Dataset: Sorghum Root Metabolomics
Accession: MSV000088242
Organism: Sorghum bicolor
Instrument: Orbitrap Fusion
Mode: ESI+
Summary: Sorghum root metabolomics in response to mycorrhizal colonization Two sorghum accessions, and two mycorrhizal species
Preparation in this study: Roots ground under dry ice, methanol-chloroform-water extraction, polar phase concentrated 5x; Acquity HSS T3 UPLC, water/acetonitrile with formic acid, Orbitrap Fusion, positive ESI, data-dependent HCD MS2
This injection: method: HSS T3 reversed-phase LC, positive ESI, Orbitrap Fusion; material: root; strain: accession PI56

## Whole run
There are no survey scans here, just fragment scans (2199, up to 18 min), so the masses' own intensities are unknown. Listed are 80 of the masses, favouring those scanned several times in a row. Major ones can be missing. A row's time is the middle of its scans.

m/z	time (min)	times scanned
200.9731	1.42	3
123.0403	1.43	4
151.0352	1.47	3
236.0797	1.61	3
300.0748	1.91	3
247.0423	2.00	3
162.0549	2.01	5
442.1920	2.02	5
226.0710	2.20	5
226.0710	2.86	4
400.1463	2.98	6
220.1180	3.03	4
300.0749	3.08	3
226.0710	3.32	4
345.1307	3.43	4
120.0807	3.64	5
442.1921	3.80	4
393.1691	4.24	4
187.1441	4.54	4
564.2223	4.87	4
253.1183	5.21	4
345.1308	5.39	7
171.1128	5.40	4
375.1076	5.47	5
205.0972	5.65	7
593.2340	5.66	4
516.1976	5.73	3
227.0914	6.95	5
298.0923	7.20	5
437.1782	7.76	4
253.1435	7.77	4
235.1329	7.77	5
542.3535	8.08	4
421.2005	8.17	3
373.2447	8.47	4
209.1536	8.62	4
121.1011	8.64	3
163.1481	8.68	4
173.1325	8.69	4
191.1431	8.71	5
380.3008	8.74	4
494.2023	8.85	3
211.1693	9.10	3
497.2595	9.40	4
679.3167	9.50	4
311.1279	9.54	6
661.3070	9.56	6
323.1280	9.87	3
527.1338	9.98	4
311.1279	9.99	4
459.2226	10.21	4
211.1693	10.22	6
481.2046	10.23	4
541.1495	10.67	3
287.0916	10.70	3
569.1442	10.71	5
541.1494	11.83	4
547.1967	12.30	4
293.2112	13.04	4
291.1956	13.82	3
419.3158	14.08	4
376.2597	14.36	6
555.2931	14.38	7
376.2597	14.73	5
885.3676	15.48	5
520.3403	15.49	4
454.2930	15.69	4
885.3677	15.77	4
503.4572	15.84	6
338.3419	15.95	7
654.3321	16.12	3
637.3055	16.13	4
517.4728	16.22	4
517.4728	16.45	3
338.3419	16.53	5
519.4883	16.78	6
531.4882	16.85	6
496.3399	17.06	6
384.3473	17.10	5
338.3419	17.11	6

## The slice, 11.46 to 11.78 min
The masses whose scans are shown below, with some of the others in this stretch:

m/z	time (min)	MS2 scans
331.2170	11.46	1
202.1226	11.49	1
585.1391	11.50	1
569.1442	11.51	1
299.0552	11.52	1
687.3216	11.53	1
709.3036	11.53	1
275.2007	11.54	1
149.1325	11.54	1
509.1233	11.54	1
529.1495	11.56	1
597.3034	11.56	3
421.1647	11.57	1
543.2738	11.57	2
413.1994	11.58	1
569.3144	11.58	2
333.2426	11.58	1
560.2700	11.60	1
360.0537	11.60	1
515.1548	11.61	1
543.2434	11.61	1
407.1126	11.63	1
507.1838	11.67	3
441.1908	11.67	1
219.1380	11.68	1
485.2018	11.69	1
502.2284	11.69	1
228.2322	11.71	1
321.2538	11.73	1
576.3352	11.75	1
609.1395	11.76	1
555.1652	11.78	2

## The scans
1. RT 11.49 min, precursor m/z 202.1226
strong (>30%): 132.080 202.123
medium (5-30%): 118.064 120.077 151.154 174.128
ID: Ion C13H16NO+, likely [M+H]+ of C13H15NO; structure open.
Fragment ions: 202.123 C13H16NO+ precursor; 174.128 C12H16N+; 132.080 C9H10N+; 118.064 C8H8N+

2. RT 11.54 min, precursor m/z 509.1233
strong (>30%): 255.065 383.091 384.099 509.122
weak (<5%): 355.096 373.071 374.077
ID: Best ion formula, uncertain: C30H21O8+. Another ion of the same compound would help confirm this.
Fragment ions: 509.122 C30H21O8+ precursor; 384.099 C24H16O5+•; 383.091 C24H15O5+; 255.065 C15H11O4+

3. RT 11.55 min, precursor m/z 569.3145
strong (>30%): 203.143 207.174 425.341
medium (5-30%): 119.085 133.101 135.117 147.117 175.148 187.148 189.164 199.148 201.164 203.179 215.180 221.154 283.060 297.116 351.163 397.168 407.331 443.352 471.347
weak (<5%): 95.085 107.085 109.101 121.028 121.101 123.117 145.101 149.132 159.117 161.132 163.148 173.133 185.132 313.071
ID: Ion C30H49O8S+, likely [M+H]+ of C30H48O8S; structure open.

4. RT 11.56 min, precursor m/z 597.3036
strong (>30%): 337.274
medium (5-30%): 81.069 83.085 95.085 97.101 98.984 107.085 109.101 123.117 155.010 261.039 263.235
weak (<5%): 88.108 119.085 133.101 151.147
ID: Composition C27H50O12P+; not identified further.

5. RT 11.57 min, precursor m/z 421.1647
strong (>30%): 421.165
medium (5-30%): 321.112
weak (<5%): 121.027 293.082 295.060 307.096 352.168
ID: Best ion formula, uncertain: C25H25O6+.

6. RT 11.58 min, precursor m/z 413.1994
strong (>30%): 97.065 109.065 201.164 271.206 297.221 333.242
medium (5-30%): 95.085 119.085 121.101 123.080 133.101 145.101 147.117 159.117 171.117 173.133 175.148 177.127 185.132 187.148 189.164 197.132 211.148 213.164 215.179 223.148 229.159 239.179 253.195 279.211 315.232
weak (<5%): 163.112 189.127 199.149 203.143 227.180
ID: Ion C21H33O6S+, likely [M+H]+ of C21H32O6S; structure open.

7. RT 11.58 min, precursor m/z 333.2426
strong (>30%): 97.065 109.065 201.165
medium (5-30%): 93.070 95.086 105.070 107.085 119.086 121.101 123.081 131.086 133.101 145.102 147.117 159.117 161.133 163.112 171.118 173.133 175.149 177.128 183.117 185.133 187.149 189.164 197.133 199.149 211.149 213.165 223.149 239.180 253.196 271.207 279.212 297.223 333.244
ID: Best ion formula, uncertain: C21H33O3+. This spectrum alone may not be enough to confirm it.
Fragment ions: 333.244 C21H33O3+ precursor; 163.112 C11H15O+; 147.117 C11H15+; 145.102 C11H13+; 133.101 C10H13+; 131.086 C10H11+; 123.081 C8H11O+; 121.101 C9H13+; 119.086 C9H11+; 109.065 C7H9O+; 107.085 C8H11+; 105.070 C8H9+; 97.065 C6H9O+; 95.086 C7H11+; 93.070 C7H9+

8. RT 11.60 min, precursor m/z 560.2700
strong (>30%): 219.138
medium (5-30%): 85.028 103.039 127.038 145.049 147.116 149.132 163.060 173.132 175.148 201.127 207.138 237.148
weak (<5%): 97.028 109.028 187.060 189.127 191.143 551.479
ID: Ion C26H42NO12+, likely [M+NH4]+ of C26H38O12; structure open.
Fragment ions: 237.148 C14H21O3+; 219.138 C14H19O2+; 207.138 C13H19O2+; 201.127 C14H17O+; 191.143 C13H19O+; 175.148 C13H19+; 173.132 C13H17+; 163.060 C6H11O5+; 149.132 C11H17+; 147.116 C11H15+; 145.049 C6H9O4+; 127.038 C6H7O3+; 103.039 C4H7O3+; 85.028 C4H5O2+

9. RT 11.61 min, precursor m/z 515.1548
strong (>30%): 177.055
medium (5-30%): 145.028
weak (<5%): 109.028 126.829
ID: Composition C26H27O11+; not identified further.
Fragment ions: 177.055 C10H9O3+; 145.028 C9H5O2+; 109.028 C6H5O2+

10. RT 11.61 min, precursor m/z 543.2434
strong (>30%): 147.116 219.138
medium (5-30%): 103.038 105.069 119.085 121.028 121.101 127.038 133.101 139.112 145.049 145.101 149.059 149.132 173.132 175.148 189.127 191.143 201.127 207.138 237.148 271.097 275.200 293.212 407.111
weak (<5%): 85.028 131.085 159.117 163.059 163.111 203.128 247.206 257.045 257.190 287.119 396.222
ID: Comes out with scan 8, and together they fit one molecule, C26H38O12, as [M+NH4]+ there and [M+H]+ here. That would make the ion C26H39O12+.
Fragment ions: 275.200 C18H27O2+; 237.148 C14H21O3+; 219.138 C14H19O2+; 207.138 C13H19O2+; 203.128 C10H19O4+; 201.127 C14H17O+; 191.143 C13H19O+; 189.127 C13H17O+; 175.148 C13H19+; 173.132 C13H17+; 159.117 C12H15+; 149.132 C11H17+; 149.059 C9H9O2+; 147.116 C11H15+; 145.101 C11H13+; 145.049 C6H9O4+; 139.112 C9H15O+; 133.101 C10H13+; 131.085 C10H11+; 127.038 C6H7O3+; 121.101 C9H13+; 121.028 C7H5O2+; 119.085 C9H11+; 105.069 C8H9+; 103.038 C4H7O3+; 85.028 C4H5O2+

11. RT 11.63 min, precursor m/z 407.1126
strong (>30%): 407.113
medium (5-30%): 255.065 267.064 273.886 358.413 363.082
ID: Best ion formula, uncertain: C23H19O7+.
Fragment ions: 407.113 C23H19O7+ precursor; 267.064 C16H11O4+; 255.065 C15H11O4+

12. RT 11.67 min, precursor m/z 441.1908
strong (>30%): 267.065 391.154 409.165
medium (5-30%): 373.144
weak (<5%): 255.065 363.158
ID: Ion C25H29O7+, likely [M+H]+ of C25H28O7; structure open.
Fragment ions: 391.154 C24H23O5+; 267.065 C16H11O4+

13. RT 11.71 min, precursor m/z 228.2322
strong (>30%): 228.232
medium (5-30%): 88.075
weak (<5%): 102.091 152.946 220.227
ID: [M+H]+ of C14H29NO: Tetradecanamide, CCCCCCCCCCCCCC(N)=O, or an isomer much like it.
Fragment ions: 228.232 C14H30NO+ precursor; 102.091 C5H12NO+; 88.075 C4H10NO+

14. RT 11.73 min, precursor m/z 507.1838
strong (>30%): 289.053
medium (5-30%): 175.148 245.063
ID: Best ion formula, uncertain: C23H32NaO11+.
Fragment ions: 289.053 C9H14NaO9+; 245.063 C8H14NaO7+; 175.148 C13H19+

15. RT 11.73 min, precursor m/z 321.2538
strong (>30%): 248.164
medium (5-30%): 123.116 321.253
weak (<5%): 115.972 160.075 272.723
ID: Ion C19H33N2O2+, likely [M+H]+ of C19H32N2O2; structure open.
Fragment ions: 321.253 C19H33N2O2+ precursor; 248.164 C15H22NO2+; 123.116 C9H15+

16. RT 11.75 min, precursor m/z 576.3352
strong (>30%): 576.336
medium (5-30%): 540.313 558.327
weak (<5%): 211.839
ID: Best ion formula, uncertain: C32H50NO6S+.
Possible structures for C32H49NO6S [M+H]+ (probability): CC(CCC(=O)OCCc1ccc(S(N)(=O)=O)cc1)C1CCC2C3C(O)CC4CC(O)CCC4(C)C3CCC12C, p=0.26; CC(CCC(=O)OCCc1ccc(S(N)(=O)=O)cc1)C1CCC2C3CCC4CC(O)CCC4(C)C3CC(O)C12C, p=0.04; something else, p=0.70
Fragment ions: 576.336 C32H50NO6S+ precursor; 540.313 C32H46NO4S+

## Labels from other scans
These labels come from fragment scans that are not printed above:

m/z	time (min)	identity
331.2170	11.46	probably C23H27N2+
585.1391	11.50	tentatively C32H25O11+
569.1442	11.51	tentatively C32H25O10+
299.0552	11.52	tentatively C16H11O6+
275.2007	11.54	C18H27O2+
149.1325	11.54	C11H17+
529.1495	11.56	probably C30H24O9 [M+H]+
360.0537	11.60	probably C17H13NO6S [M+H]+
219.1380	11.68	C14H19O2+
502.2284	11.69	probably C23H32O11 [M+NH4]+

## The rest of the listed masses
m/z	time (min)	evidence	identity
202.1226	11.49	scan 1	probably C13H15NO [M+H]+
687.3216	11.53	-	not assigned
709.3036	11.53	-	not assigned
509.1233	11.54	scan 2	tentatively C30H21O8+
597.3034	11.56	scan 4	probably C27H50O12P+
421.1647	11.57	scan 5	tentatively C25H25O6+
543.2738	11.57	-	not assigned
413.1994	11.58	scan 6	probably C21H32O6S [M+H]+
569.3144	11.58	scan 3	probably C30H48O8S [M+H]+
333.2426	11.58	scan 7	tentatively C21H33O3+
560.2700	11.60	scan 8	probably C26H38O12 [M+NH4]+
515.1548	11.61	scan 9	C26H27O11+
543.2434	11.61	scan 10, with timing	probably [M+H]+ of the molecule that gives 560.2700 (C26H38O12)
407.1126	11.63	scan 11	tentatively C23H19O7+
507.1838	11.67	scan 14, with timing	probably [M+Na]+ of the molecule that gives 502.2284 (C23H32O11)
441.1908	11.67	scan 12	probably C25H28O7 [M+H]+
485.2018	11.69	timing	probably [M+H]+ of the molecule that gives 502.2284 (C23H32O11)
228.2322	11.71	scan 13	Tetradecanamide or an isomer, C14H29NO [M+H]+, usually a lab contaminant
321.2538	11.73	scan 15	probably C19H32N2O2 [M+H]+
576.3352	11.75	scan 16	tentatively C32H50NO6S+
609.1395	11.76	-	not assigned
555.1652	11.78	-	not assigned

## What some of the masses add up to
- At 11.60 min, 2 masses probably come from one molecule, C26H38O12: 560.2700 [M+NH4]+ and 543.2434 [M+H]+.
- At 11.69 min, 3 masses probably come from one molecule, C23H32O11: 502.2284 [M+NH4]+, 485.2018 [M+H]+ and 507.1838 [M+Na]+.